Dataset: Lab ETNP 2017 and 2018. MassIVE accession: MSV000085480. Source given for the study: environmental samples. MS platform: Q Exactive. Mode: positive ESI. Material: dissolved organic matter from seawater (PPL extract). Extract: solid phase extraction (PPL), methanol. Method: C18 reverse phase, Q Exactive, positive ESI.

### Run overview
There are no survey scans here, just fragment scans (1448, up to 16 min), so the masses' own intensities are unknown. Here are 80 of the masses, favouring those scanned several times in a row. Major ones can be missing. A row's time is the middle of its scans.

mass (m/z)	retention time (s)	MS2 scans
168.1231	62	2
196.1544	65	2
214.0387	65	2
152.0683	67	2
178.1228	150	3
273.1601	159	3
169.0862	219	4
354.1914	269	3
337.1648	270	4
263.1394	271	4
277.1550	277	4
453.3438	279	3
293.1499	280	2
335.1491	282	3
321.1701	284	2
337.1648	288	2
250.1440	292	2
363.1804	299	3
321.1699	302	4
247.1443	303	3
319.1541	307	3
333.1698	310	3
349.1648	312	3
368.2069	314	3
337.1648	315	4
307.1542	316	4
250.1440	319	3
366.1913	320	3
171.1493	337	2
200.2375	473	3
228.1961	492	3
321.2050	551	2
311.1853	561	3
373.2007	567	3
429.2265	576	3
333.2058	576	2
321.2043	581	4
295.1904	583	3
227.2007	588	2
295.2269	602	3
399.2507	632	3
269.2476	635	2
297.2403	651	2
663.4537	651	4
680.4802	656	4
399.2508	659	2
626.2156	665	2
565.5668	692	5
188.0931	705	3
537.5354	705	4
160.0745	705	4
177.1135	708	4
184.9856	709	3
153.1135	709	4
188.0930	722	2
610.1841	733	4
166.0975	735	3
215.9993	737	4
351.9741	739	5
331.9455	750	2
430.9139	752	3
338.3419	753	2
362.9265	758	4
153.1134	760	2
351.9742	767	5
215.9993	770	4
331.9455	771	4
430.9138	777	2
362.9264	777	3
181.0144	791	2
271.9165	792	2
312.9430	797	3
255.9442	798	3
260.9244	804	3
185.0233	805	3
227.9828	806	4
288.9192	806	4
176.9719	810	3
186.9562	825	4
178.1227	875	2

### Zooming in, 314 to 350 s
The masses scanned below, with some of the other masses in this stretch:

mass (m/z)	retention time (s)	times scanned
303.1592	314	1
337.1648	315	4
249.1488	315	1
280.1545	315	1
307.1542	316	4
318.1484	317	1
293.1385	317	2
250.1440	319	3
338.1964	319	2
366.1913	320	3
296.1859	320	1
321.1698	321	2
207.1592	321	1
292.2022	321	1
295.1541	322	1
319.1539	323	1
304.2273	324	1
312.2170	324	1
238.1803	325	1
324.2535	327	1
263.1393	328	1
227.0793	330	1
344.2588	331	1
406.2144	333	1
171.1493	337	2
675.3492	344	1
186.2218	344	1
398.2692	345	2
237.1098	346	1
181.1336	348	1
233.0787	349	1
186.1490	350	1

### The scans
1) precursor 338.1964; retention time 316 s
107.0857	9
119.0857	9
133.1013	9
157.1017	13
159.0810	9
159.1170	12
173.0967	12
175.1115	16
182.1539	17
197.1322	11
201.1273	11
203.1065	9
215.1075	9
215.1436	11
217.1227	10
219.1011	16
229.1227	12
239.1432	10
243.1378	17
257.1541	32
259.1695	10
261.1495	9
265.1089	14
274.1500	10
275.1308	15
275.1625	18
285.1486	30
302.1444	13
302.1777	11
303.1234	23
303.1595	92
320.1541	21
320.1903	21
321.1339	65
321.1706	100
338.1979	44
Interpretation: Likely formula C18H24O5 ([M+NH4]+, ion C18H28NO5+). Estimated probability 0.97.
Peaks:
  338.1979 precursor
  321.1706 C18H25O5+ loss of NH3
  303.1595 C18H23O4+ loss of H2O + NH3
  285.1486 C18H21O3+ loss of 2 H2O + NH3
  261.1495 C16H21O3+ loss of C2H7NO2
  259.1695 C17H23O2+ loss of CH5NO3
  257.1541 C17H21O2+
  243.1378 C16H19O2+
  239.1432 C17H19O+
  229.1227 C15H17O2+
  219.1011 C13H15O3+
  217.1227 C14H17O2+
  215.1436 C15H19O+
  203.1065 C13H15O2+
  201.1273 C14H17O+
  197.1322 C15H17+
  182.1539 C11H20NO+
  175.1115 C12H15O+
  173.0967 C12H13O+
  159.1170 C12H15+
  159.0810 C11H11O+
  157.1017 C12H13+
  133.1013 C10H13+
  119.0857 C9H11+
  107.0857 C8H11+

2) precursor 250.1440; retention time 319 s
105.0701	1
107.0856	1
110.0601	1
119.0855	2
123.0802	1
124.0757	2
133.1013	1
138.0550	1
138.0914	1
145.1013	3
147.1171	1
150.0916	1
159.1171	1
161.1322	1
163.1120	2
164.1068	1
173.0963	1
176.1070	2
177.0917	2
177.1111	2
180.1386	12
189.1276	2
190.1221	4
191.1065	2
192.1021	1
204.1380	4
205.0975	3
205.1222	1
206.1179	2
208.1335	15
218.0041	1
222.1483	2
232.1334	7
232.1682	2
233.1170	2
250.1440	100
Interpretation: Ion formula C14H20NO3+; adduct and structure open. Estimated probability 1.00.
Peaks:
  250.1440 precursor
  233.1170 C14H17O3+ loss of NH3
  232.1334 C14H18NO2+ loss of H2O
  222.1483 C13H20NO2+ loss of CO
  208.1335 C12H18NO2+ loss of C2H2O
  206.1179 C12H16NO2+ loss of C2H4O
  205.1222 C13H17O2+ loss of CH3NO
  204.1380 C13H18NO+ loss of CH2O2
  192.1021 C11H14NO2+ loss of C3H6O
  191.1065 C12H15O2+ loss of C2H5NO
  190.1221 C12H16NO+ loss of C2H4O2
  189.1276 C13H17O+ loss of CH3NO2
  180.1386 C11H18NO+ loss of C3H2O2
  177.0917 C11H13O2+ loss of C3H7NO
  176.1070 C11H14NO+ loss of C3H6O2
  173.0963 C12H13O+ loss of C2H7NO2
  164.1068 C10H14NO+ loss of C4H6O2
  163.1120 C11H15O+ loss of C3H5NO2
  161.1322 C12H17+ loss of C2H3NO3
  159.1171 C12H15+ loss of C2H5NO3
  150.0916 C9H12NO+
  147.1171 C11H15+
  145.1013 C11H13+
  138.0914 C8H12NO+
  138.0550 C7H8NO2+
  133.1013 C10H13+
  124.0757 C7H10NO+
  123.0802 C8H11O+
  119.0855 C9H11+
  110.0601 C6H8NO+
  107.0856 C8H11+
  105.0701 C8H9+

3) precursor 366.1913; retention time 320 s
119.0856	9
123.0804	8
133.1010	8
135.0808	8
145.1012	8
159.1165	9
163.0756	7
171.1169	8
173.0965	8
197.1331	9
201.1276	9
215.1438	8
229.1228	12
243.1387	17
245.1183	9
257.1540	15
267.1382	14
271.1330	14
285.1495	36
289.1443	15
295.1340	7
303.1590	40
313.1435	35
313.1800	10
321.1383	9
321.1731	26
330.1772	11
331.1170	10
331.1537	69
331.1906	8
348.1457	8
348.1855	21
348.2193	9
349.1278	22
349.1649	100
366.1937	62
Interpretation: Likely formula C19H24O6 ([M+NH4]+, ion C19H28NO6+). Estimated probability 0.95.
Peaks:
  366.1937 precursor
  349.1649 C19H25O6+ loss of NH3
  331.1537 C19H23O5+ loss of H2O + NH3
  313.1435 C19H21O4+ loss of 2 H2O + NH3
  303.1590 C18H23O4+ loss of CH5NO2
  295.1340 C19H19O3+
  289.1443 C17H21O4+ loss of C2H7NO2
  285.1495 C18H21O3+
  271.1330 C17H19O3+
  267.1382 C18H19O2+
  257.1540 C17H21O2+
  245.1183 C15H17O3+
  243.1387 C16H19O2+
  229.1228 C15H17O2+
  215.1438 C15H19O+
  201.1276 C14H17O+
  197.1331 C15H17+
  173.0965 C12H13O+
  171.1169 C13H15+
  163.0756 C10H11O2+
  159.1165 C12H15+
  145.1012 C11H13+
  135.0808 C9H11O+
  133.1010 C10H13+
  123.0804 C8H11O+
  119.0856 C9H11+

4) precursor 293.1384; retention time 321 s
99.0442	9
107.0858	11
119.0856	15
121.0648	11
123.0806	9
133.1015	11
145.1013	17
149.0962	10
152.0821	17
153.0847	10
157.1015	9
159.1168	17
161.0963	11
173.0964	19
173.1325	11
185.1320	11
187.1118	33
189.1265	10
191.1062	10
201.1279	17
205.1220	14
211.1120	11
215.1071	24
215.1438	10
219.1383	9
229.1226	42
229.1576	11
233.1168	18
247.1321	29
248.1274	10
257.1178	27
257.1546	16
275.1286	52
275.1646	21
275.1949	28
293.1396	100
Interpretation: Ion formula C16H21O5+; adduct and structure open. Estimated probability 1.00.
Peaks:
  293.1396 precursor
  275.1286 C16H19O4+ loss of H2O
  257.1178 C16H17O3+ loss of 2 H2O
  233.1168 C14H17O3+ loss of C2H4O2
  229.1226 C15H17O2+ loss of CH2O2 + H2O
  219.1383 C14H19O2+ loss of C2H2O3
  215.1438 C15H19O+ loss of CH2O4
  215.1071 C14H15O2+ loss of C2H6O3
  211.1120 C15H15O+
  205.1220 C13H17O2+ loss of C3H4O3
  201.1279 C14H17O+ loss of C2H4O4
  191.1062 C12H15O2+
  187.1118 C13H15O+
  185.1320 C14H17+
  173.1325 C13H17+
  173.0964 C12H13O+
  161.0963 C11H13O+
  159.1168 C12H15+
  157.1015 C12H13+
  149.0962 C10H13O+
  145.1013 C11H13+
  133.1015 C10H13+
  123.0806 C8H11O+
  121.0648 C8H9O+
  119.0856 C9H11+
  107.0858 C8H11+
  99.0442 C5H7O2+

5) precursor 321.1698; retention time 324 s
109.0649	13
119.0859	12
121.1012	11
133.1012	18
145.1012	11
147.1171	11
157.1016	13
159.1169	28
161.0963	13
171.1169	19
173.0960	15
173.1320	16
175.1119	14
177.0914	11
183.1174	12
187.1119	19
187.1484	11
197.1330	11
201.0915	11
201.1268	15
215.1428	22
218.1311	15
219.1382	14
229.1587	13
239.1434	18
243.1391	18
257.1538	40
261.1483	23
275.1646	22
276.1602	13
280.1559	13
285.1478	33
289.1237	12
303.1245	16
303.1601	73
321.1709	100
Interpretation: Appears at about the same time as scan 1, and the two masses fit one molecule, C18H24O5, as [M+NH4]+ there and [M+H]+ here. So this ion is probably C18H25O5+.
Peaks:
  321.1709 precursor
  303.1601 C18H23O4+ loss of H2O
  285.1478 C18H21O3+ loss of 2 H2O
  275.1646 C17H23O3+ loss of CH2O2
  261.1483 C16H21O3+ loss of C2H4O2
  257.1538 C17H21O2+ loss of CH2O2 + H2O
  243.1391 C16H19O2+ loss of C2H6O3
  239.1434 C17H19O+
  229.1587 C16H21O+ loss of C2H4O4
  219.1382 C14H19O2+
  218.1311 C14H18O2+•
  215.1428 C15H19O+
  201.1268 C14H17O+
  201.0915 C13H13O2+
  197.1330 C15H17+
  187.1484 C14H19+
  187.1119 C13H15O+
  183.1174 C14H15+
  177.0914 C11H13O2+
  175.1119 C12H15O+
  173.1320 C13H17+
  173.0960 C12H13O+
  171.1169 C13H15+
  161.0963 C11H13O+
  159.1169 C12H15+
  157.1016 C12H13+
  147.1171 C11H15+
  145.1012 C11H13+
  133.1012 C10H13+
  121.1012 C9H13+
  119.0859 C9H11+
  109.0649 C7H9O+

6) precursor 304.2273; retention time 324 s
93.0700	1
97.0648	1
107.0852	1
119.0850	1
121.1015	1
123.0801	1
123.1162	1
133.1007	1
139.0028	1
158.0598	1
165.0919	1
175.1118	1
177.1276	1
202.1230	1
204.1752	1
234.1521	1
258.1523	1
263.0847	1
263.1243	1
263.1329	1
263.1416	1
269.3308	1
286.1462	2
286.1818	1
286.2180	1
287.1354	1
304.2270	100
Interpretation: Ion formula C19H30NO2+; adduct and structure open.

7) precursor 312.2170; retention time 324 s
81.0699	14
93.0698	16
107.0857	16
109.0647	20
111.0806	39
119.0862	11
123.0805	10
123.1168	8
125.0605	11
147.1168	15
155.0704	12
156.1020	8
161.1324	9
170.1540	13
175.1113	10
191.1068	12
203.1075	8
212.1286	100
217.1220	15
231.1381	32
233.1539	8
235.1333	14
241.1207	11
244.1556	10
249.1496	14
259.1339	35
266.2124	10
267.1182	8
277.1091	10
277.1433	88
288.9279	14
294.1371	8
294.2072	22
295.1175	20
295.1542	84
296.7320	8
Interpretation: Likely formula C17H29NO4 ([M+H]+, ion C17H30NO4+). Estimated probability 0.79.
Peaks:
  294.2072 C17H28NO3+ loss of H2O
  266.2124 C16H28NO2+ loss of CH2O2
  249.1496 C15H21O3+
  244.1556 C12H22NO4+ loss of C5H8
  235.1333 C14H19O3+
  233.1539 C15H21O2+
  231.1381 C15H19O2+
  217.1220 C14H17O2+
  212.1286 C11H18NO3+
  170.1540 C10H20NO+
  161.1324 C12H17+
  156.1020 C8H14NO2+
  155.0704 C8H11O3+
  147.1168 C11H15+
  125.0605 C7H9O2+
  123.1168 C9H15+
  123.0805 C8H11O+
  119.0862 C9H11+
  111.0806 C7H11O+
  109.0647 C7H9O+
  107.0857 C8H11+
  93.0698 C7H9+
  81.0699 C6H9+

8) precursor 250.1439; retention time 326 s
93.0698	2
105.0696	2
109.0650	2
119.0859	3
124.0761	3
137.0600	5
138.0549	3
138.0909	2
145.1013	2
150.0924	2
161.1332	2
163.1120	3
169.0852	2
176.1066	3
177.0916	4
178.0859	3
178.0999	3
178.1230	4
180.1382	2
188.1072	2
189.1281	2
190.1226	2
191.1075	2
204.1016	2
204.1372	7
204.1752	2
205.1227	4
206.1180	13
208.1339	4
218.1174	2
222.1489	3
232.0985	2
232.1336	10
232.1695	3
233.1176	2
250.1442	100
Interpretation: Ion formula C14H20NO3+; adduct and structure open. Estimated probability 0.98.
Peaks:
  250.1442 precursor
  233.1176 C14H17O3+ loss of NH3
  232.1336 C14H18NO2+ loss of H2O
  222.1489 C13H20NO2+ loss of CO
  218.1174 C13H16NO2+ loss of CH4O
  208.1339 C12H18NO2+ loss of C2H2O
  206.1180 C12H16NO2+ loss of C2H4O
  205.1227 C13H17O2+ loss of CH3NO
  204.1016 C12H14NO2+ loss of C2H6O
  191.1075 C12H15O2+ loss of C2H5NO
  190.1226 C12H16NO+ loss of C2H4O2
  189.1281 C13H17O+ loss of CH3NO2
  188.1072 C12H14NO+ loss of C2H6O2
  180.1382 C11H18NO+ loss of C3H2O2
  178.1230 C11H16NO+ loss of C3H4O2
  178.0999 C11H14O2+•
  178.0859 C10H12NO2+ loss of C4H8O
  177.0916 C11H13O2+ loss of C3H7NO
  176.1066 C11H14NO+ loss of C3H6O2
  169.0852 C9H13O3+ loss of C5H7N
  163.1120 C11H15O+ loss of C3H5NO2
  161.1332 C12H17+ loss of C2H3NO3
  150.0924 C9H12NO+
  145.1013 C11H13+
  138.0909 C8H12NO+
  138.0549 C7H8NO2+
  137.0600 C8H9O2+
  124.0761 C7H10NO+
  119.0859 C9H11+
  109.0650 C7H9O+
  105.0696 C8H9+
  93.0698 C7H9+

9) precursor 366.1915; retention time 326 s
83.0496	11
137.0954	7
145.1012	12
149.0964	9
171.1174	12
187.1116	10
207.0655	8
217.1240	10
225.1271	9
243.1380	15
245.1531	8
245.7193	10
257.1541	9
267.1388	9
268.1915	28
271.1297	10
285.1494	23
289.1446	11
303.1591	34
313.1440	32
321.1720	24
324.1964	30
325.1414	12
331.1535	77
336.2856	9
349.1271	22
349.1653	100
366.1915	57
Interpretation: Ion formula C19H28NO6+; adduct and structure open. Estimated probability 1.00.
Peaks:
  366.1915 precursor
  349.1653 C19H25O6+ loss of NH3
  331.1535 C19H23O5+ loss of H2O + NH3
  313.1440 C19H21O4+ loss of 2 H2O + NH3
  303.1591 C18H23O4+ loss of CH5NO2
  289.1446 C17H21O4+ loss of C2H7NO2
  285.1494 C18H21O3+
  268.1915 C15H26NO3+ loss of C4H2O3
  267.1388 C18H19O2+
  257.1541 C17H21O2+
  245.1531 C16H21O2+
  243.1380 C16H19O2+
  225.1271 C16H17O+
  207.0655 C11H11O4+
  187.1116 C13H15O+
  171.1174 C13H15+
  149.0964 C10H13O+
  145.1012 C11H13+
  137.0954 C9H13O+
  83.0496 C5H7O+

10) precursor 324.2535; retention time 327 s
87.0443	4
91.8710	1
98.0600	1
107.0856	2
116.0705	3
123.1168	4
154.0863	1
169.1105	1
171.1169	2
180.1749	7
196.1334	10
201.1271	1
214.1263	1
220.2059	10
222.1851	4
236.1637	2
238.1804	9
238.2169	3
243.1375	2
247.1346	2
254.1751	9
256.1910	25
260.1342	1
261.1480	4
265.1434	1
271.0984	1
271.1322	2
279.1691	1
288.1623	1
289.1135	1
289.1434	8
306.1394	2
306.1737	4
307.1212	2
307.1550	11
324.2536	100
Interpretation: Ion formula probably C19H34NO3+. Estimated probability 0.67.
Peaks:
  324.2536 precursor
  256.1910 C14H26NO3+ loss of C5H8
  254.1751 C14H24NO3+ loss of C5H10
  238.2169 C15H28NO+ loss of C4H6O2
  238.1804 C14H24NO2+ loss of C5H10O
  222.1851 C14H24NO+
  220.2059 C15H26N+
  196.1334 C11H18NO2+
  180.1749 C12H22N+
  171.1169 C13H15+
  154.0863 C8H12NO2+
  123.1168 C9H15+
  116.0705 C5H10NO2+
  107.0856 C8H11+
  98.0600 C5H8NO+
  87.0443 C4H7O2+

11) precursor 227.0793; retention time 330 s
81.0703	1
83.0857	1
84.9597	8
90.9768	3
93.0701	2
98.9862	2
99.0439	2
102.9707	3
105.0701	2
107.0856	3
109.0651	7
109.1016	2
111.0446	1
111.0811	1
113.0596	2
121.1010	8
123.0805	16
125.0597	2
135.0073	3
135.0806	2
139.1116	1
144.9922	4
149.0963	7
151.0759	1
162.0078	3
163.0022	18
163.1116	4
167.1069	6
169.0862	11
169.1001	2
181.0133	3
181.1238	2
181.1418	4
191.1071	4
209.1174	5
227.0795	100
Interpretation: Likely formula C11H12N2O2 ([M+Na]+, ion C11H12N2NaO2+). Estimated probability 0.83.
Peaks:
  227.0795 precursor
  169.0862 C10H12NNa+•
  151.0759 C9H11O2+ loss of C2HN2Na
  135.0806 C9H11O+ loss of C2HN2NaO
  125.0597 C7H9O2+
  123.0805 C8H11O+
  113.0596 C6H9O2+
  111.0811 C7H11O+
  111.0446 C6H7O2+
  109.0651 C7H9O+
  107.0856 C8H11+
  105.0701 C8H9+
  99.0439 C5H7O2+
  93.0701 C7H9+
  81.0703 C6H9+
Possible structures for C11H12N2O2 [M+Na]+ (probability):
  0.10 3-Phenylazoacetylacetone, CC(=O)C(N=Nc1ccccc1)C(C)=O
  0.90 other

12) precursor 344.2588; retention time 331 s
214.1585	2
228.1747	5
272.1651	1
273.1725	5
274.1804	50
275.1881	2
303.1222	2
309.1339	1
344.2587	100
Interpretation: Ion formula C22H34NO2+; adduct and structure open. Estimated probability 1.00.
Peaks:
  344.2587 precursor
  274.1804 C17H24NO2+ loss of C5H10
  228.1747 C16H22N+

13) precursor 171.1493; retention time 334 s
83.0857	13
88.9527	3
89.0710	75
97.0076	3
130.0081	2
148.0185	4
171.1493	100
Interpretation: Likely formula C9H18N2O ([M+H]+, ion C9H19N2O+). Estimated probability 0.94.
Peaks:
  171.1493 precursor
  89.0710 C3H9N2O+ loss of C6H10
  83.0857 C6H11+ loss of C3H8N2O
Possible structures for C9H18N2O [M+H]+ (probability):
  0.08 2-amino-N-cyclohexylpropanamide, CC(N)C(=O)NC1CCCCC1
  0.04 2-(methylamino)-N-(1-methylcyclopentyl)acetamide, CNCC(=O)NC1(C)CCCC1
  0.04 1-Cyclohexyl-3-ethylurea, CCNC(=O)NC1CCCCC1
  0.84 other

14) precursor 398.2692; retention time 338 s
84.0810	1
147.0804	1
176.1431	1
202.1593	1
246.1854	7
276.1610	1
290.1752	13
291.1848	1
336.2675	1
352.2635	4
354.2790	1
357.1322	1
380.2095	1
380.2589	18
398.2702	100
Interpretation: Ion formula C25H36NO3+; adduct and structure open. Estimated probability 1.00.
Peaks:
  398.2702 precursor
  380.2589 C25H34NO2+ loss of H2O
  354.2790 C24H36NO+ loss of CO2
  352.2635 C24H34NO+ loss of CH2O2
  290.1752 C17H24NO3+
  246.1854 C16H24NO+
  202.1593 C14H20N+
  84.0810 C5H10N+

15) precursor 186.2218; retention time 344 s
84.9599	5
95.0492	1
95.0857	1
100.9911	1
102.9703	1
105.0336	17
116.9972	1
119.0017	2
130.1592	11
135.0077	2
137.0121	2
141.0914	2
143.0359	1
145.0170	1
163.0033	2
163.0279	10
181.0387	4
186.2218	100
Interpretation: Ion formula probably C12H28N+.

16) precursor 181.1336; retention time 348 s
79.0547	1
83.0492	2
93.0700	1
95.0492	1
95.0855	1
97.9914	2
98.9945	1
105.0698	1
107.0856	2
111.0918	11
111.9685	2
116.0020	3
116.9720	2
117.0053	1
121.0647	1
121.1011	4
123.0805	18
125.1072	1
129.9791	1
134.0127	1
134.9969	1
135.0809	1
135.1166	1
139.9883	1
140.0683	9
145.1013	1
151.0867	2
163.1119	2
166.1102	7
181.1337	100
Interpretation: Likely formula C10H16N2O ([M+H]+, ion C10H17N2O+). Estimated probability 0.83.
Peaks:
  181.1337 precursor
  166.1102 C9H14N2O+•
  151.0867 C8H11N2O+ loss of C2H6
  135.0809 C9H11O+ loss of CH6N2
  123.0805 C8H11O+ loss of C2H6N2
  121.1011 C9H13+ loss of CH4N2O
  111.0918 C6H11N2+ loss of C4H6O
  107.0856 C8H11+ loss of C2H6N2O
  105.0698 C8H9+ loss of C2H8N2O
  95.0855 C7H11+ loss of C3H6N2O
  95.0492 C6H7O+ loss of C4H10N2
  93.0700 C7H9+ loss of C3H8N2O
  83.0492 C5H7O+ loss of C5H10N2

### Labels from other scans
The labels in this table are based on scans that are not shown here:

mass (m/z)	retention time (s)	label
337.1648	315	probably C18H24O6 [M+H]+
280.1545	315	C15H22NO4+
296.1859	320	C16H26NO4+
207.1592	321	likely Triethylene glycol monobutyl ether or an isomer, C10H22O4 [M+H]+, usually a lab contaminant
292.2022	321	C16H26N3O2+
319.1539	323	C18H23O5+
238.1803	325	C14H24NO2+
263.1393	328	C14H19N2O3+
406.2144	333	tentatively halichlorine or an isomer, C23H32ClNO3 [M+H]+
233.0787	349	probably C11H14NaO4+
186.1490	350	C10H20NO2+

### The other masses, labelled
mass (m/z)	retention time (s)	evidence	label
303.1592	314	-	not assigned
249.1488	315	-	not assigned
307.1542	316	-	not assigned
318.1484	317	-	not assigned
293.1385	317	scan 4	C16H21O5+
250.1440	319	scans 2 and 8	C14H20NO3+
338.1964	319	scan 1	probably C18H24O5 [M+NH4]+
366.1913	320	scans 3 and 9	probably C19H24O6 [M+NH4]+
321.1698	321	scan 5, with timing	probably [M+H]+ of the molecule that gives 338.1964 (C18H24O5)
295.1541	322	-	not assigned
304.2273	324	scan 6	probably C19H30NO2+
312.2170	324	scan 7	probably C17H29NO4 [M+H]+
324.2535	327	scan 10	tentatively C19H34NO3+
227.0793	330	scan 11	probably C11H12N2O2 [M+Na]+
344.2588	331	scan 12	C22H34NO2+
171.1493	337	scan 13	probably C9H18N2O [M+H]+
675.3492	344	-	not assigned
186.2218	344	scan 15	tentatively C12H28N+
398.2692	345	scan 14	C25H36NO3+
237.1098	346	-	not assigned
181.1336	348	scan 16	probably C10H16N2O [M+H]+

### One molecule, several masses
- At 319 s, 2 masses probably come from one molecule, C18H24O5: 338.1964 [M+NH4]+ and 321.1698 [M+H]+.